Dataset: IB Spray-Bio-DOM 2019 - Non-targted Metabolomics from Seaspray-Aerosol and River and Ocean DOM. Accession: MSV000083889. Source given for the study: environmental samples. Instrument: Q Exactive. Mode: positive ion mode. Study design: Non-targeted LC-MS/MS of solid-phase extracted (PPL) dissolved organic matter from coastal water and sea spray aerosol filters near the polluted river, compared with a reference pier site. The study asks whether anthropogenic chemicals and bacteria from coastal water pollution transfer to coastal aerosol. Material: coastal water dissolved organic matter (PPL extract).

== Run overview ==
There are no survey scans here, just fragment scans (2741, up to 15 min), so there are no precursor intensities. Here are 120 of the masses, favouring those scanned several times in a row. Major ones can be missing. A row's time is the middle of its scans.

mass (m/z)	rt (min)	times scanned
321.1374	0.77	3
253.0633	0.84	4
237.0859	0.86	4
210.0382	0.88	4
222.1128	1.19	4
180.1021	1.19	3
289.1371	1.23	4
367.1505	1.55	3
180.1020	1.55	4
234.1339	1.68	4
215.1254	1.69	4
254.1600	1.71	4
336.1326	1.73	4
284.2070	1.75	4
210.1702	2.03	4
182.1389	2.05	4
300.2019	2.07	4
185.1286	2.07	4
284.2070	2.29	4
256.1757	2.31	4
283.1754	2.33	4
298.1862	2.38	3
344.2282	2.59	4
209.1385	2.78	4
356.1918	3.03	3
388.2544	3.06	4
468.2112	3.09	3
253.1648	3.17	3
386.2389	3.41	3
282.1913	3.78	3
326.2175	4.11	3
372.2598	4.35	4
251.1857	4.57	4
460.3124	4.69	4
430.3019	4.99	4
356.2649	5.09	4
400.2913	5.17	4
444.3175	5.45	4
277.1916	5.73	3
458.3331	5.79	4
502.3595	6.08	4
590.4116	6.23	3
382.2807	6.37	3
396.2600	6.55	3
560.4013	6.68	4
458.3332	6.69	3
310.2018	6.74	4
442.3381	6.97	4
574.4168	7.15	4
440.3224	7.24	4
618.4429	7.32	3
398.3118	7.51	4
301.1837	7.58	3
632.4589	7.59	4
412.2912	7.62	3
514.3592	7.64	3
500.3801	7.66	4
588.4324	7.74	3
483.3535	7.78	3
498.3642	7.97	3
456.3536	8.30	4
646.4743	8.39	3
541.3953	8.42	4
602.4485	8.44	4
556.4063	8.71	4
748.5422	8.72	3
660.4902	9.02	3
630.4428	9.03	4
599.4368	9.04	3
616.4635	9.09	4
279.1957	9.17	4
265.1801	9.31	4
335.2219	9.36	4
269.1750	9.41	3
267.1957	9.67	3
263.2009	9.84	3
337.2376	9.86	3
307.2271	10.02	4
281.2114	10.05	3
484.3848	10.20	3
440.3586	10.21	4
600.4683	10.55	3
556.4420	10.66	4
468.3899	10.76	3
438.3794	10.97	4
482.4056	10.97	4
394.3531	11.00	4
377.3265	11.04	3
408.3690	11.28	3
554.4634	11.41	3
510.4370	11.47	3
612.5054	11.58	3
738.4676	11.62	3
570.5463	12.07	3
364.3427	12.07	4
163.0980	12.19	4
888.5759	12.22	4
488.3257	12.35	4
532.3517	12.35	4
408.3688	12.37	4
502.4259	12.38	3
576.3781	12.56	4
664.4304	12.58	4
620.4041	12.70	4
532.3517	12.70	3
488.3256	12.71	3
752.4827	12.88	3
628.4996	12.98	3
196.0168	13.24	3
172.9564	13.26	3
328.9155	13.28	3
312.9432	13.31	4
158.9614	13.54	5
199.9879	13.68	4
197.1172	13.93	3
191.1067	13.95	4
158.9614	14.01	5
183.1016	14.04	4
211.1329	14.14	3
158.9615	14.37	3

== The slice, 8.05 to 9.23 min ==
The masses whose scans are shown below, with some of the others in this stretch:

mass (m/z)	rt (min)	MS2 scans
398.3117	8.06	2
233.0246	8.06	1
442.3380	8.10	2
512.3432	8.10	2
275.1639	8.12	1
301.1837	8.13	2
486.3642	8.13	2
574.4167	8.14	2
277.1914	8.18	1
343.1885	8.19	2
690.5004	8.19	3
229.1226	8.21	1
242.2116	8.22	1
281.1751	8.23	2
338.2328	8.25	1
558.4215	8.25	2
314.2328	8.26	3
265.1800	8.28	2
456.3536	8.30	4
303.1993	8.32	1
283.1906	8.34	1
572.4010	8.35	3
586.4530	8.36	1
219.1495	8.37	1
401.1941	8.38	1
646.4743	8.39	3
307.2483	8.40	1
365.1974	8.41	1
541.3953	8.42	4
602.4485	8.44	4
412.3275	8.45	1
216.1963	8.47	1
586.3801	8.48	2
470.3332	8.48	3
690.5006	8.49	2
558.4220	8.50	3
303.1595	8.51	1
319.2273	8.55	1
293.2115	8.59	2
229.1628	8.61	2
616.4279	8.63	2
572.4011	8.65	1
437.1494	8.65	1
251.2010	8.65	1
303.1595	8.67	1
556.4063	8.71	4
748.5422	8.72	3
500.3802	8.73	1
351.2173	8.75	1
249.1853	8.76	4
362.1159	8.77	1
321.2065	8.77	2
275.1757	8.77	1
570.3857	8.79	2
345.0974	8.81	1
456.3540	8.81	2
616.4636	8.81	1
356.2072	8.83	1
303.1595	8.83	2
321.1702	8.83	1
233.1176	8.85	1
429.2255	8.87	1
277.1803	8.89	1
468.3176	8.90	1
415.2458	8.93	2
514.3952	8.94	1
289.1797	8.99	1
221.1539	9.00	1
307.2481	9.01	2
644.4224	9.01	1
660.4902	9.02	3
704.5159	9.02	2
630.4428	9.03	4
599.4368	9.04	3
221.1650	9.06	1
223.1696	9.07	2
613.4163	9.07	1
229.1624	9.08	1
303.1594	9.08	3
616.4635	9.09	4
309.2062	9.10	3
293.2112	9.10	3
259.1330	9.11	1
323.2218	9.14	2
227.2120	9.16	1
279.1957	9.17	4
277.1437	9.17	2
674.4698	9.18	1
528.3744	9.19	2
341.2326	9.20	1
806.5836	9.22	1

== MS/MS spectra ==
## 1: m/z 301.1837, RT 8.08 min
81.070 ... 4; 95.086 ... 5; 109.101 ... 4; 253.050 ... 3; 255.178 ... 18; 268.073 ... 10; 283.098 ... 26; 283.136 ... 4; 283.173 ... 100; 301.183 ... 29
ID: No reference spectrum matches. Tentative formulas, best first: C16H29O3S+ 0.84. Under C16H29O3S+: peaks explained: 283.173 C16H27O2S+, 255.178 C15H27OS+, 109.101 C8H13+, 95.086 C7H11+, 81.070 C6H9+. Mass differences fit H2O to 283.173, CH2O2 to 255.178.

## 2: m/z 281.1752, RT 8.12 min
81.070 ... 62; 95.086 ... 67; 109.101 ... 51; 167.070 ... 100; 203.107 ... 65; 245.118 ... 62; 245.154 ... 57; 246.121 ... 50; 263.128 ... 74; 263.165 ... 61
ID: Likely formula C16H24O4 ([M+H]+, ion C16H25O4+).
Peak assignments: m/z 263.165 C16H23O3+; m/z 245.154 C16H21O2+; m/z 203.107 C13H15O2+; m/z 167.070 C9H11O3+; m/z 109.101 C8H13+; m/z 95.086 C7H11+; m/z 81.070 C6H9+

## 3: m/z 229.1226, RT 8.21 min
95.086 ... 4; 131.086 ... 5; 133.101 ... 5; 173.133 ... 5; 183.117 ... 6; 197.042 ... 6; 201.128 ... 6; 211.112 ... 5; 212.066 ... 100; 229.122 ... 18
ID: Composition C15H17O2+; not identified further. Much of the strong signal is not assigned to this ion.

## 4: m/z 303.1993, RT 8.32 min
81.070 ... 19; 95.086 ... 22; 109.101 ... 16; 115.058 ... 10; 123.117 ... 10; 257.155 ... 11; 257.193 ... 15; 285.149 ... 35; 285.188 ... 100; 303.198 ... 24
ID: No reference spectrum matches. Formula: undetermined. Mass differences fit H2O to 285.188, CH2O2 to 257.193. Fragments with one fitting formula: 123.117 C9H15+, 109.101 C8H13+, 95.086 C7H11+, 81.070 C6H9+.

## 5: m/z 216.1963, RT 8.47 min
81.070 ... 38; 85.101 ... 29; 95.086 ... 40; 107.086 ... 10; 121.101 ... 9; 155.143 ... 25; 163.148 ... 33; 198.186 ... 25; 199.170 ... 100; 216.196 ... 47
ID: Composition C12H26NO2+; not identified further.
Peak assignments: m/z 216.196 C12H26NO2+ precursor; m/z 199.170 C12H23O2+; m/z 198.186 C12H24NO+; m/z 163.148 C12H19+; m/z 155.143 C10H19O+; m/z 121.101 C9H13+; m/z 107.086 C8H11+; m/z 95.086 C7H11+; m/z 85.101 C6H13+; m/z 81.070 C6H9+

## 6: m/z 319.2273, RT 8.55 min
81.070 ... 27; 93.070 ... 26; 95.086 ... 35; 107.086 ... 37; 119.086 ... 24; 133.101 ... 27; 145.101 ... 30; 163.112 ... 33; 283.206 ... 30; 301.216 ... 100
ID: Composition C20H31O3+; not identified further.
Peak assignments: m/z 301.216 C20H29O2+; m/z 283.206 C20H27O+; m/z 163.112 C11H15O+; m/z 145.101 C11H13+; m/z 119.086 C9H11+; m/z 107.086 C8H11+; m/z 95.086 C7H11+; m/z 93.070 C7H9+; m/z 81.070 C6H9+

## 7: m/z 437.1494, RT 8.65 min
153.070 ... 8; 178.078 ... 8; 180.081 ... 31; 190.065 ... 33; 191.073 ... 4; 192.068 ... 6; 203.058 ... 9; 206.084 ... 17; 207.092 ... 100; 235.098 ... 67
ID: [M+H]+ of Losartan carboxylic acid (C22H21ClN6O2); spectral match. c1(Cl)nc(CCCC)n(Cc2ccc(-c3ccccc3-c3nn[nH]n3)cc2)c1C(=O)O.
Peak assignments: m/z 235.098 C14H11N4+ (*Cc1ccc(-c2ccccc2-c2nn[nH]n2)cc1); m/z 207.092 C14H11N2+; m/z 206.084 C14H10N2+•; m/z 203.058 C8H12ClN2O2+ (*n1c(CCCC)nc(Cl)c1C(=O)O); m/z 190.065 C14H8N+; m/z 180.081 C13H10N+; m/z 153.070 C12H9+

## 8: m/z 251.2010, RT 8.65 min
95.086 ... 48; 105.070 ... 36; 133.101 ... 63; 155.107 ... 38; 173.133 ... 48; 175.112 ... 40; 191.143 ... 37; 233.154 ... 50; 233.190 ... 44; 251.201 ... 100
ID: Composition C16H27O2+; not identified further.
Peak assignments: m/z 251.201 C16H27O2+ precursor; m/z 233.190 C16H25O+; m/z 191.143 C13H19O+; m/z 173.133 C13H17+; m/z 155.107 C9H15O2+; m/z 105.070 C8H9+; m/z 95.086 C7H11+

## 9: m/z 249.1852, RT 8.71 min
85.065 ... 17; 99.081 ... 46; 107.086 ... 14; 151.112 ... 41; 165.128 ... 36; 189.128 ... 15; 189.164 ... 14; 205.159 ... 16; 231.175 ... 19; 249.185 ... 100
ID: Composition C16H25O2+; not identified further.
Peak assignments: m/z 249.185 C16H25O2+ precursor; m/z 231.175 C16H23O+; m/z 205.159 C14H21O+; m/z 189.164 C14H21+; m/z 189.128 C13H17O+; m/z 165.128 C11H17O+; m/z 151.112 C10H15O+; m/z 107.086 C8H11+; m/z 99.081 C6H11O+; m/z 85.065 C5H9O+

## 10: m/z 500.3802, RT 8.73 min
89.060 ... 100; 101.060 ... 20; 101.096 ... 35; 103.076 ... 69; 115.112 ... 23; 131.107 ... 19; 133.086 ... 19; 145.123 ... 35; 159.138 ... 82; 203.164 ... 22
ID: Likely formula C24H50O9 ([M+NH4]+, ion C24H54NO9+).
Peak assignments: m/z 203.164 C11H23O3+; m/z 159.138 C9H19O2+; m/z 145.123 C8H17O2+; m/z 131.107 C7H15O2+; m/z 115.112 C7H15O+; m/z 103.076 C5H11O2+; m/z 101.096 C6H13O+; m/z 101.060 C5H9O2+; m/z 89.060 C4H9O2+

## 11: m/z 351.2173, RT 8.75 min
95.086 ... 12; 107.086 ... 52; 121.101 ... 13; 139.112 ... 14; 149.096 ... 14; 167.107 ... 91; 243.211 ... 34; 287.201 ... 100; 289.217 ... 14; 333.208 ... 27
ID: Composition C20H31O5+; not identified further.
Peak assignments: m/z 289.217 C19H29O2+; m/z 287.201 C19H27O2+; m/z 243.211 C18H27+; m/z 167.107 C10H15O2+; m/z 149.096 C10H13O+; m/z 139.112 C9H15O+; m/z 121.101 C9H13+; m/z 107.086 C8H11+; m/z 95.086 C7H11+

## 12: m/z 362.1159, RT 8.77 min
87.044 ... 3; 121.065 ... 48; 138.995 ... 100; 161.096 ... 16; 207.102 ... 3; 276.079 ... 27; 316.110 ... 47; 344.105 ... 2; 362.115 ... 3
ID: [M+H]+, C19H20ClNO4, CC(C)(Oc1ccc(CCNC(=O)c2ccc(Cl)cc2)cc1)C(=O)O, bezafibrate [level 2] Isomers are not excluded.
Peak assignments: m/z 362.115 C19H21ClNO4+ precursor; m/z 344.105 C19H19ClNO3+; m/z 316.110 C18H19ClNO2+; m/z 276.079 C15H15ClNO2+ (*Oc1ccc(CCNC(=O)c2ccc(Cl)cc2)cc1); m/z 207.102 C12H15O3+ (*CCc1ccc(OC(C)(C)C(=O)O)cc1); m/z 161.096 C11H13O+; m/z 138.995 C7H4ClO+ (*C(=O)c1ccc(Cl)cc1); m/z 121.065 C8H9O+; m/z 87.044 C4H7O2+ (*C(C)(C)C(=O)O)

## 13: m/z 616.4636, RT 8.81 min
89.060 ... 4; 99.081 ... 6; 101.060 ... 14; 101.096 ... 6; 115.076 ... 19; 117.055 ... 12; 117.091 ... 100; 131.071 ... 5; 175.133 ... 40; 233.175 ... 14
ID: PPG (10), CC(O)COC(C)COC(C)COC(C)COC(C)COC(C)COC(C)COC(C)COC(C)COC(C)CO or a close isomer (C30H62O11, [M+NH4]+).
Peak assignments: m/z 233.175 C12H25O4+; m/z 175.133 C9H19O3+; m/z 131.071 C6H11O3+; m/z 117.091 C6H13O2+; m/z 117.055 C5H9O3+; m/z 115.076 C6H11O2+; m/z 101.096 C6H13O+; m/z 101.060 C5H9O2+; m/z 99.081 C6H11O+; m/z 89.060 C4H9O2+
Chance of each structure for C30H62O11 [M+NH4]+: 0.47 PPG (10), CC(O)COC(C)COC(C)COC(C)COC(C)COC(C)COC(C)COC(C)COC(C)COC(C)CO; 0.10 CC(O)COC(C)COC(C)COC(C)COC(C)COCC(C)OCC(C)OCC(C)OCC(C)OCC(C)O; 0.43 not listed

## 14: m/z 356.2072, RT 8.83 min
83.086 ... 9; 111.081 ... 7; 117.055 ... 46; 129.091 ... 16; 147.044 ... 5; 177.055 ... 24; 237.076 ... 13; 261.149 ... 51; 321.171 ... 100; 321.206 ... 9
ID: Likely formula C18H26O6 ([M+NH4]+, ion C18H30NO6+).
Peak assignments: m/z 321.171 C18H25O5+; m/z 261.149 C16H21O3+; m/z 177.055 C10H9O3+; m/z 147.044 C9H7O2+; m/z 129.091 C7H13O2+; m/z 117.055 C5H9O3+; m/z 111.081 C7H11O+; m/z 83.086 C6H11+

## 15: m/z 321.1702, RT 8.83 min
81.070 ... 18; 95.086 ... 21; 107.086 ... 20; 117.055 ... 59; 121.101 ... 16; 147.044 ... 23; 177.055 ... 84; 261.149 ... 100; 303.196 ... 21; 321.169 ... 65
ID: Appears at about the same time as scan 14, and the two masses fit one molecule, C18H26O6, as [M+NH4]+ there and [M+H-H2O]+ here. The ion is then C18H25O5+.
Peak assignments: m/z 321.169 C18H25O5+ precursor; m/z 261.149 C16H21O3+; m/z 177.055 C10H9O3+; m/z 147.044 C9H7O2+; m/z 121.101 C9H13+; m/z 117.055 C5H9O3+; m/z 107.086 C8H11+; m/z 95.086 C7H11+; m/z 81.070 C6H9+

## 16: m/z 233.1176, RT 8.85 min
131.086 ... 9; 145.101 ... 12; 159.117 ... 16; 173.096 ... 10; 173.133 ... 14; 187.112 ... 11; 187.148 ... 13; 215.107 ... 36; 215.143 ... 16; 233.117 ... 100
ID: Likely formula C14H16O3 ([M+H]+, ion C14H17O3+).
Peak assignments: m/z 233.117 C14H17O3+ precursor; m/z 215.107 C14H15O2+; m/z 187.112 C13H15O+; m/z 173.096 C12H13O+; m/z 159.117 C12H15+; m/z 145.101 C11H13+; m/z 131.086 C10H11+

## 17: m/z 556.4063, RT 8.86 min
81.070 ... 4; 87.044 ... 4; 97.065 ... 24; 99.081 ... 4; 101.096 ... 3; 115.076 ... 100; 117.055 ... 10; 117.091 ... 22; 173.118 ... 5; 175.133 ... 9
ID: Likely formula C27H54O10 ([M+NH4]+, ion C27H58NO10+).
Peak assignments: m/z 175.133 C9H19O3+; m/z 173.118 C9H17O3+; m/z 117.091 C6H13O2+; m/z 117.055 C5H9O3+; m/z 115.076 C6H11O2+; m/z 97.065 C6H9O+; m/z 87.044 C4H7O2+

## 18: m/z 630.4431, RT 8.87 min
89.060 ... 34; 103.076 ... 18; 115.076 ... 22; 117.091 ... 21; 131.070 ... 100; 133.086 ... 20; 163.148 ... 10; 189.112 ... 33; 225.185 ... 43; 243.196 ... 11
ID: Likely formula C30H60O12 ([M+NH4]+, ion C30H64NO12+).
Peak assignments: m/z 243.196 C14H27O3+; m/z 225.185 C14H25O2+; m/z 189.112 C9H17O4+; m/z 163.148 C12H19+; m/z 131.070 C6H11O3+; m/z 117.091 C6H13O2+; m/z 115.076 C6H11O2+; m/z 103.076 C5H11O2+; m/z 89.060 C4H9O2+

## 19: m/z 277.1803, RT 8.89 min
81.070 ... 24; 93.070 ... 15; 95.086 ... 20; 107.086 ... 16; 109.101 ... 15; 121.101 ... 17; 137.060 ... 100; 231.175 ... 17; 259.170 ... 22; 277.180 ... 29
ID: Composition C17H25O3+; not identified further.
Peak assignments: m/z 277.180 C17H25O3+ precursor; m/z 259.170 C17H23O2+; m/z 231.175 C16H23O+; m/z 137.060 C8H9O2+; m/z 121.101 C9H13+; m/z 109.101 C8H13+; m/z 107.086 C8H11+; m/z 95.086 C7H11+; m/z 93.070 C7H9+; m/z 81.070 C6H9+

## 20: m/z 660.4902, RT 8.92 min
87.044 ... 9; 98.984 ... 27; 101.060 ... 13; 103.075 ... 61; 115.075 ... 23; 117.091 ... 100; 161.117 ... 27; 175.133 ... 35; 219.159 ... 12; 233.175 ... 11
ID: Likely formula C32H66O12 ([M+NH4]+, ion C32H70NO12+).
Peak assignments: m/z 233.175 C12H25O4+; m/z 219.159 C11H23O4+; m/z 175.133 C9H19O3+; m/z 161.117 C8H17O3+; m/z 117.091 C6H13O2+; m/z 115.075 C6H11O2+; m/z 103.075 C5H11O2+; m/z 101.060 C5H9O2+; m/z 87.044 C4H7O2+
Chance of each structure for C32H66O12 [M+NH4]+: 0.08 CC(O)COC(C)COC(C)COC(C)COC(C)COC(C)COC(C)COC(C)COC(C)COC(C)COCCO (in silico); 0.06 CC(CO)OCC(C)OCC(C)OCC(C)OCC(C)OCC(C)OCC(C)OCC(C)OCC(C)OCC(C)OCCO (in silico); 0.04 CCOCC(O)COC(C)COC(C)COC(C)COC(C)COC(C)COC(C)COC(C)COC(C)COC(C)CO; 0.82 not listed

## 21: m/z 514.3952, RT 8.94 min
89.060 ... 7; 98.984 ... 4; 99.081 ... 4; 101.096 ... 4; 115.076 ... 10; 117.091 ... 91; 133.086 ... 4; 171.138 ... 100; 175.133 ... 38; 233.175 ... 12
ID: Likely formula C25H52O9 ([M+NH4]+, ion C25H56NO9+).
Peak assignments: m/z 233.175 C12H25O4+; m/z 175.133 C9H19O3+; m/z 171.138 C10H19O2+; m/z 117.091 C6H13O2+; m/z 115.076 C6H11O2+; m/z 101.096 C6H13O+; m/z 99.081 C6H11O+; m/z 89.060 C4H9O2+

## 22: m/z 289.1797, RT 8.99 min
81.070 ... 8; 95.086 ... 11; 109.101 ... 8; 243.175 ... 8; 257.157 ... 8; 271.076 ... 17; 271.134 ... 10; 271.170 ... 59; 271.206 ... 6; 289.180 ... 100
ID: Composition C18H25O3+; not identified further.
Peak assignments: m/z 289.180 C18H25O3+ precursor; m/z 271.170 C18H23O2+; m/z 243.175 C17H23O+; m/z 109.101 C8H13+; m/z 95.086 C7H11+; m/z 81.070 C6H9+

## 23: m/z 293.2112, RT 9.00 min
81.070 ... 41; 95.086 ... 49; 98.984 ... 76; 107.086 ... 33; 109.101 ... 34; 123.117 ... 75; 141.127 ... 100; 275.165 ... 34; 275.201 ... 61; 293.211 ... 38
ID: Composition C18H29O3+; not identified further.
Peak assignments: m/z 293.211 C18H29O3+ precursor; m/z 275.201 C18H27O2+; m/z 141.127 C9H17O+; m/z 123.117 C9H15+; m/z 109.101 C8H13+; m/z 107.086 C8H11+; m/z 95.086 C7H11+; m/z 81.070 C6H9+

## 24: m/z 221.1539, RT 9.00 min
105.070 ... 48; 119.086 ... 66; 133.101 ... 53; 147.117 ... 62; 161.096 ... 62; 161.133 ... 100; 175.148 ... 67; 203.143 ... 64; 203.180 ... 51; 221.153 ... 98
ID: Composition C14H21O2+; not identified further.
Peak assignments: m/z 221.153 C14H21O2+ precursor; m/z 203.143 C14H19O+; m/z 175.148 C13H19+; m/z 161.133 C12H17+; m/z 161.096 C11H13O+; m/z 147.117 C11H15+; m/z 119.086 C9H11+; m/z 105.070 C8H9+

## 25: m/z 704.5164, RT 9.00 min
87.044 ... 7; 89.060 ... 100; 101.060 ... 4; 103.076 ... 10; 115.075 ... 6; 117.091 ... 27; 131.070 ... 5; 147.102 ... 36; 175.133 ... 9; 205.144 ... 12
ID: Likely formula C34H70O13 ([M+NH4]+, ion C34H74NO13+).
Peak assignments: m/z 205.144 C10H21O4+; m/z 175.133 C9H19O3+; m/z 147.102 C7H15O3+; m/z 131.070 C6H11O3+; m/z 117.091 C6H13O2+; m/z 115.075 C6H11O2+; m/z 103.076 C5H11O2+; m/z 89.060 C4H9O2+; m/z 87.044 C4H7O2+

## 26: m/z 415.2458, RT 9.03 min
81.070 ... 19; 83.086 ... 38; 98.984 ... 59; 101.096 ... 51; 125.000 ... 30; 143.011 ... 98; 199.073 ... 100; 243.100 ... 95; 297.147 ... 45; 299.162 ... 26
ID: C18H39O8P, [M+H]+: CCCCOCCOP(=O)(OCCOCCCC)OCCOCCC(C)O or an isomer (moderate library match).
Peak assignments: m/z 299.162 C12H28O6P+; m/z 297.147 C12H26O6P+; m/z 243.100 C8H20O6P+; m/z 199.073 C6H16O5P+; m/z 143.011 C2H8O5P+; m/z 125.000 C2H6O4P+; m/z 101.096 C6H13O+; m/z 98.984 H4O4P+; m/z 83.086 C6H11+; m/z 81.070 C6H9+

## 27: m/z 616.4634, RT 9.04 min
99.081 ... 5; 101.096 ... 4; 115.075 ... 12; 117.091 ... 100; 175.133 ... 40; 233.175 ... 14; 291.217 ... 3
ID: PPG (10), CC(O)COC(C)COC(C)COC(C)COC(C)COC(C)COC(C)COC(C)COC(C)COC(C)CO or a close isomer (C30H62O11, [M+NH4]+).
Peak assignments: m/z 233.175 C12H25O4+; m/z 175.133 C9H19O3+; m/z 117.091 C6H13O2+; m/z 115.075 C6H11O2+; m/z 101.096 C6H13O+; m/z 99.081 C6H11O+
Chance of each structure for C30H62O11 [M+NH4]+: 0.48 PPG (10), CC(O)COC(C)COC(C)COC(C)COC(C)COC(C)COC(C)COC(C)COC(C)COC(C)CO; 0.10 CC(O)COC(C)COC(C)COC(C)COC(C)COCC(C)OCC(C)OCC(C)OCC(C)OCC(C)O; 0.42 not listed

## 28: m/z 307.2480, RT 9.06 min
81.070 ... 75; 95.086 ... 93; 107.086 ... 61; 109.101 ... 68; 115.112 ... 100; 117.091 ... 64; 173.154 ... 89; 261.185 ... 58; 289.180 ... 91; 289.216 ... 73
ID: Likely formula C16H34O5 ([M+H]+, ion C16H35O5+). Class: Organooxygen compounds.
Peak assignments: m/z 173.154 C10H21O2+; m/z 117.091 C6H13O2+; m/z 115.112 C7H15O+; m/z 109.101 C8H13+; m/z 107.086 C8H11+; m/z 95.086 C7H11+; m/z 81.070 C6H9+
Chance of each structure for C16H34O5 [M+H]+: 0.09 CCCCOCC(C)OCC(C)OCC(C)OCC(C)O; 0.03 2-[2-[2-(2-butoxypropoxy)propoxy]propoxy]propan-1-ol, CCCCOC(C)COC(C)COC(C)COC(C)CO; 0.88 not listed

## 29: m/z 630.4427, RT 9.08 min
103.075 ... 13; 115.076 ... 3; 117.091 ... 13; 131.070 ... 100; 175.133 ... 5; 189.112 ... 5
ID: Likely formula C30H60O12 ([M+NH4]+, ion C30H64NO12+).
Peak assignments: m/z 189.112 C9H17O4+; m/z 175.133 C9H19O3+; m/z 131.070 C6H11O3+; m/z 117.091 C6H13O2+; m/z 103.075 C5H11O2+
Chance of each structure for C30H60O12 [M+NH4]+: 0.09 CC(O)COC(C)COC(C)COC(C)COC(C)COC(C)COC(C)COC(C)COC(C)COC(C)C(=O)O (in silico); 0.06 CC(O)COC(C)COC(C)COC(C)COC(C)COC(C)COC(C)COC(C)COC(C)COCCC(=O)O; 0.85 not listed

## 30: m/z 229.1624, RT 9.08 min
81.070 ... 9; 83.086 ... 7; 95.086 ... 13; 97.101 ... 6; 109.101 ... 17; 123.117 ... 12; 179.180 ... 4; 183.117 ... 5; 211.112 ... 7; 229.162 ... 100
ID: Tentative composition C13H25OS+.
Peak assignments: m/z 229.162 C13H25OS+ precursor; m/z 179.180 C13H23+; m/z 123.117 C9H15+; m/z 109.101 C8H13+; m/z 97.101 C7H13+; m/z 95.086 C7H11+; m/z 83.086 C6H11+; m/z 81.070 C6H9+

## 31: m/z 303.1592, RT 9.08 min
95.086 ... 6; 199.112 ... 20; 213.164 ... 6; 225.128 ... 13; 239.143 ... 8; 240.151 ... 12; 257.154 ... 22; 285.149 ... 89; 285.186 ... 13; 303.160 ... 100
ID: Composition C18H23O4+; not identified further.
Peak assignments: m/z 303.160 C18H23O4+ precursor; m/z 285.149 C18H21O3+; m/z 257.154 C17H21O2+; m/z 240.151 C17H20O+•; m/z 239.143 C17H19O+; m/z 225.128 C16H17O+; m/z 213.164 C16H21+; m/z 199.112 C14H15O+; m/z 95.086 C7H11+

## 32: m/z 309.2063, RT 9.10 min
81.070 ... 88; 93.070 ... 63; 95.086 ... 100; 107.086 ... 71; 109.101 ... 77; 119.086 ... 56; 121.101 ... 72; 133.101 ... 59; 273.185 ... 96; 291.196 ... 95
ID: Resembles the [M+H-2H2O]+ spectrum of FA 18:2;O3 (m/z 293.2111); the precursor differs by +O. Ion formula C18H29O4+. The formula is firmer than the structure.
Peak assignments: m/z 291.196 C18H27O3+; m/z 273.185 C18H25O2+; m/z 121.101 C9H13+; m/z 119.086 C9H11+; m/z 109.101 C8H13+; m/z 107.086 C8H11+; m/z 95.086 C7H11+; m/z 93.070 C7H9+; m/z 81.070 C6H9+

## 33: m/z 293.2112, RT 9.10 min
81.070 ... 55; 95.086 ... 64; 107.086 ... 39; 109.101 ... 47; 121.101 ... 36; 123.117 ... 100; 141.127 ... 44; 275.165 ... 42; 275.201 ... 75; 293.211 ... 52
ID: Composition C18H29O3+; not identified further.
Peak assignments: m/z 293.211 C18H29O3+ precursor; m/z 275.201 C18H27O2+; m/z 141.127 C9H17O+; m/z 123.117 C9H15+; m/z 121.101 C9H13+; m/z 109.101 C8H13+; m/z 107.086 C8H11+; m/z 95.086 C7H11+; m/z 81.070 C6H9+

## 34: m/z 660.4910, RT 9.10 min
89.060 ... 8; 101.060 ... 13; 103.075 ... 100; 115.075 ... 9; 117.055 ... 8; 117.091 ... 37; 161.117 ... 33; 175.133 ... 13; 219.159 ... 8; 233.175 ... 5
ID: Likely formula C32H66O12 ([M+NH4]+, ion C32H70NO12+).
Peak assignments: m/z 233.175 C12H25O4+; m/z 219.159 C11H23O4+; m/z 175.133 C9H19O3+; m/z 161.117 C8H17O3+; m/z 117.091 C6H13O2+; m/z 117.055 C5H9O3+; m/z 115.075 C6H11O2+; m/z 103.075 C5H11O2+; m/z 101.060 C5H9O2+; m/z 89.060 C4H9O2+
Chance of each structure for C32H66O12 [M+NH4]+: 0.08 CC(O)COC(C)COC(C)COC(C)COC(C)COC(C)COC(C)COC(C)COC(C)COC(C)COCCO (in silico); 0.06 CC(CO)OCC(C)OCC(C)OCC(C)OCC(C)OCC(C)OCC(C)OCC(C)OCC(C)OCC(C)OCCO (in silico); 0.04 CCOCC(O)COC(C)COC(C)COC(C)COC(C)COC(C)COC(C)COC(C)COC(C)COC(C)CO; 0.82 not listed

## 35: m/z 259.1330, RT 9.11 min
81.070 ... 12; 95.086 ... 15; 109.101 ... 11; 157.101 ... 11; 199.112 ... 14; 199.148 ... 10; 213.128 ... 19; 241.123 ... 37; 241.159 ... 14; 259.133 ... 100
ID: Composition C16H19O3+; not identified further.
Peak assignments: m/z 259.133 C16H19O3+ precursor; m/z 241.123 C16H17O2+; m/z 213.128 C15H17O+; m/z 199.112 C14H15O+; m/z 157.101 C12H13+; m/z 109.101 C8H13+; m/z 95.086 C7H11+; m/z 81.070 C6H9+

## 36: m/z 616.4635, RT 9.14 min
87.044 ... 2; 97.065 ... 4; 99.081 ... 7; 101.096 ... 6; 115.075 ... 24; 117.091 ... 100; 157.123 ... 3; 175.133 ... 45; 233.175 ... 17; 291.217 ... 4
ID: PPG (10), CC(O)COC(C)COC(C)COC(C)COC(C)COC(C)COC(C)COC(C)COC(C)COC(C)CO or a close isomer (C30H62O11, [M+NH4]+).
Peak assignments: m/z 291.217 C15H31O5+; m/z 233.175 C12H25O4+; m/z 175.133 C9H19O3+; m/z 117.091 C6H13O2+; m/z 115.075 C6H11O2+; m/z 101.096 C6H13O+; m/z 99.081 C6H11O+
Chance of each structure for C30H62O11 [M+NH4]+: 0.48 PPG (10), CC(O)COC(C)COC(C)COC(C)COC(C)COC(C)COC(C)COC(C)COC(C)COC(C)CO; 0.10 CC(O)COC(C)COC(C)COC(C)COC(C)COCC(C)OCC(C)OCC(C)OCC(C)OCC(C)O; 0.42 not listed

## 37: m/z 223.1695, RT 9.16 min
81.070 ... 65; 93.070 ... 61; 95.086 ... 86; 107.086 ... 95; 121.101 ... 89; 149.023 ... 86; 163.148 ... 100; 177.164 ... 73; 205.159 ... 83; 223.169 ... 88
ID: Composition C14H23O2+; not identified further.
Peak assignments: m/z 223.169 C14H23O2+ precursor; m/z 205.159 C14H21O+; m/z 177.164 C13H21+; m/z 163.148 C12H19+; m/z 121.101 C9H13+; m/z 107.086 C8H11+; m/z 95.086 C7H11+; m/z 93.070 C7H9+; m/z 81.070 C6H9+

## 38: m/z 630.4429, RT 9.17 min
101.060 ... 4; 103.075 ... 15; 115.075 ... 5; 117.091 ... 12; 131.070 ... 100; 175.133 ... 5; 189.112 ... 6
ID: Likely formula C30H60O12 ([M+NH4]+, ion C30H64NO12+).
Peak assignments: m/z 189.112 C9H17O4+; m/z 175.133 C9H19O3+; m/z 131.070 C6H11O3+; m/z 117.091 C6H13O2+; m/z 115.075 C6H11O2+; m/z 103.075 C5H11O2+; m/z 101.060 C5H9O2+
Chance of each structure for C30H60O12 [M+NH4]+: 0.09 CC(O)COC(C)COC(C)COC(C)COC(C)COC(C)COC(C)COC(C)COC(C)COC(C)C(=O)O (in silico); 0.06 CC(O)COC(C)COC(C)COC(C)COC(C)COC(C)COC(C)COC(C)COC(C)COCCC(=O)O; 0.85 not listed

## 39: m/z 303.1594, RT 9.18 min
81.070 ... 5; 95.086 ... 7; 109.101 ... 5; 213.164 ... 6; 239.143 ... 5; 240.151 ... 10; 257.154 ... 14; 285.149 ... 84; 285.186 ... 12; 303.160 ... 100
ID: Composition C18H23O4+; not identified further.
Peak assignments: m/z 303.160 C18H23O4+ precursor; m/z 285.149 C18H21O3+; m/z 257.154 C17H21O2+; m/z 240.151 C17H20O+•; m/z 239.143 C17H19O+; m/z 213.164 C16H21+; m/z 109.101 C8H13+; m/z 95.086 C7H11+; m/z 81.070 C6H9+

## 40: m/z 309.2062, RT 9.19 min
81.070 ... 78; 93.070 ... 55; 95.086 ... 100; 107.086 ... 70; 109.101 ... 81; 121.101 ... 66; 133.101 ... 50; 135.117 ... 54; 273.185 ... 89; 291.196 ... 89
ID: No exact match. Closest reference: FA 18:2;O3 ([M+H-2H2O]+ 293.2111), shifted by +15.9949 (+O). Ion formula C18H29O4+. The link is tentative.
Peak assignments: m/z 291.196 C18H27O3+; m/z 273.185 C18H25O2+; m/z 135.117 C10H15+; m/z 121.101 C9H13+; m/z 109.101 C8H13+; m/z 107.086 C8H11+; m/z 95.086 C7H11+; m/z 93.070 C7H9+; m/z 81.070 C6H9+

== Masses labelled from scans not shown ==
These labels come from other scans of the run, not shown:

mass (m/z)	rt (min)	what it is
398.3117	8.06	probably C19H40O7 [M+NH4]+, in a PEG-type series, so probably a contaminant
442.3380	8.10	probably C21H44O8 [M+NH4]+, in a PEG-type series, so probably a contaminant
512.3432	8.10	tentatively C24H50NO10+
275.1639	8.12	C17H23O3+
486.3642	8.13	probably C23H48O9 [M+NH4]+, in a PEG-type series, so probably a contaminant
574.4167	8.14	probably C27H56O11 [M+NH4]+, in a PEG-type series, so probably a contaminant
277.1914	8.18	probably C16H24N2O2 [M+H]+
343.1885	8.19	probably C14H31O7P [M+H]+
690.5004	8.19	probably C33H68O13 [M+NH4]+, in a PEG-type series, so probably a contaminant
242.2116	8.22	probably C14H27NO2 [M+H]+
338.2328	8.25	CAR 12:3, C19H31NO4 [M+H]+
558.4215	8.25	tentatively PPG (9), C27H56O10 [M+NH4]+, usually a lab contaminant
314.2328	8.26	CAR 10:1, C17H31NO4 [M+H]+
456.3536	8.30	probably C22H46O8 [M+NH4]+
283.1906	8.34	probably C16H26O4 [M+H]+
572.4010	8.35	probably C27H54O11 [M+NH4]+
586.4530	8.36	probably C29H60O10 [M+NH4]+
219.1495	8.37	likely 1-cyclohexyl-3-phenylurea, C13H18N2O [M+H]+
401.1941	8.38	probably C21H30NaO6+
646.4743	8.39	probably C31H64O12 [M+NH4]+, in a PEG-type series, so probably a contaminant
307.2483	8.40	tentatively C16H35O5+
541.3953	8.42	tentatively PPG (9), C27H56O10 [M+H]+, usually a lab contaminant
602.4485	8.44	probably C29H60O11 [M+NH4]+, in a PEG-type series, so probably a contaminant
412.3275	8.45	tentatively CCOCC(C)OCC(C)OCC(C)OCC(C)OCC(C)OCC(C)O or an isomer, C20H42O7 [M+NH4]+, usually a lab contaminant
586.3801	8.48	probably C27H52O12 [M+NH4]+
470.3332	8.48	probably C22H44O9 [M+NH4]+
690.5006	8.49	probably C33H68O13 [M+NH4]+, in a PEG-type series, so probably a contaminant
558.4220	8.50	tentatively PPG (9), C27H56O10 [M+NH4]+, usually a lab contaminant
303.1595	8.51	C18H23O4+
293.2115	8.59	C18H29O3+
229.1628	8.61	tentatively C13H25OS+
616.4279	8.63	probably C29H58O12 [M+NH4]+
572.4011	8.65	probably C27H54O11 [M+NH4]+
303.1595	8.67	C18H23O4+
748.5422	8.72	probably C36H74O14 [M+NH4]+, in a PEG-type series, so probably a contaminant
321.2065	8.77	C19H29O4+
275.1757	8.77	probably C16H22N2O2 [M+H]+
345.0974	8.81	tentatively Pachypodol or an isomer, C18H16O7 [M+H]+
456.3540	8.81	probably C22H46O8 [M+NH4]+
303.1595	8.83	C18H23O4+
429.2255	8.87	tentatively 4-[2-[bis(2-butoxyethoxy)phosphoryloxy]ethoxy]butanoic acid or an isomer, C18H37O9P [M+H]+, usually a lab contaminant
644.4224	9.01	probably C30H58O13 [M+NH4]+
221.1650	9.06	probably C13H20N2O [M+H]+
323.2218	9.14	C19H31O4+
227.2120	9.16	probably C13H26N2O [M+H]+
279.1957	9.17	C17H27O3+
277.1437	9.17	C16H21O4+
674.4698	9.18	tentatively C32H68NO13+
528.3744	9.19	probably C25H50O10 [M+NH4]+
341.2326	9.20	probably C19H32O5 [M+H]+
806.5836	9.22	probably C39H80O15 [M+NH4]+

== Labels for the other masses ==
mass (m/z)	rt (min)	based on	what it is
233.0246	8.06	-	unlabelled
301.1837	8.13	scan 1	unlabelled
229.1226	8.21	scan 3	probably C15H17O2+ (the spectrum may be mixed)
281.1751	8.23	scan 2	probably C16H24O4 [M+H]+
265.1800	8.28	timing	probably [M+H-H2O]+ of the molecule that gives 283.1906 (C16H26O4)
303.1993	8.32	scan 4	unlabelled
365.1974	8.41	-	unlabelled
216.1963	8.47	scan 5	C12H26NO2+
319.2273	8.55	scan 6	C20H31O3+
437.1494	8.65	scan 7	putatively Losartan carboxylic acid, C22H21ClN6O2 [M+H]+
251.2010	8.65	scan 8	C16H27O2+
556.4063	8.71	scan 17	probably C27H54O10 [M+NH4]+
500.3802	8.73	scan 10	probably C24H50O9 [M+NH4]+
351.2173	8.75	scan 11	C20H31O5+
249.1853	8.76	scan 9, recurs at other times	C16H25O2+ (perhaps background, or a peak's tail)
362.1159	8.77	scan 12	putatively bezafibrate, C19H20ClNO4 [M+H]+
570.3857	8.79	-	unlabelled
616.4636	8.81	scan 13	PPG (10) or an isomer, C30H62O11 [M+NH4]+, usually a lab contaminant
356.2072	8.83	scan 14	probably C18H26O6 [M+NH4]+
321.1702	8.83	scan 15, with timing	probably [M+H-H2O]+ of the molecule that gives 356.2072 (C18H26O6)
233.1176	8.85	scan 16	probably C14H16O3 [M+H]+
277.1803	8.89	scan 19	C17H25O3+
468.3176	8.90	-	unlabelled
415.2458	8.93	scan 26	tentatively CCCCOCCOP(=O)(OCCOCCCC)OCCOCCC(C)O or an isomer, C18H39O8P [M+H]+, usually a lab contaminant
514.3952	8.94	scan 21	probably C25H52O9 [M+NH4]+, in a PEG-type series, so probably a contaminant
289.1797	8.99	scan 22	C18H25O3+
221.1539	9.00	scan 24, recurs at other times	C14H21O2+ (perhaps background, or a peak's tail)
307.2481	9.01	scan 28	probably C16H34O5 [M+H]+
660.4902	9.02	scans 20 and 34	probably C32H66O12 [M+NH4]+, in a PEG-type series, so probably a contaminant
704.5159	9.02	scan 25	probably C34H70O13 [M+NH4]+, in a PEG-type series, so probably a contaminant
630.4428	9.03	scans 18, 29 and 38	probably C30H60O12 [M+NH4]+
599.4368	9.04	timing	probably [M+H]+ of the molecule that gives 616.4635 (PPG (10) or an isomer), usually a lab contaminant
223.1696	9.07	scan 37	C14H23O2+
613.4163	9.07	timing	probably [M+H]+ of the molecule that gives 630.4428 (C30H60O12)
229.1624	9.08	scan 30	tentatively C13H25OS+
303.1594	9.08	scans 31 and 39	C18H23O4+
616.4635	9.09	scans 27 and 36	PPG (10) or an isomer, C30H62O11 [M+NH4]+, usually a lab contaminant
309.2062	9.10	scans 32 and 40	C18H29O4+
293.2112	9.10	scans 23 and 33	C18H29O3+
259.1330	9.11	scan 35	C16H19O3+

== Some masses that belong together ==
- At 8.34 min, 2 masses probably come from one molecule, C16H26O4: 283.1906 [M+H]+ and 265.1800 [M+H-H2O]+.
- At 8.83 min, 2 masses probably come from one molecule, C18H26O6: 356.2072 [M+NH4]+ and 321.1702 [M+H-H2O]+.
- At 9.03 min, 2 masses probably come from one molecule, C30H60O12: 630.4428 [M+NH4]+ and 613.4163 [M+H]+.
- At 9.09 min, 2 masses probably come from one molecule, PPG (10) or an isomer (C30H62O11), usually a lab contaminant: 616.4635 [M+NH4]+ and 599.4368 [M+H]+.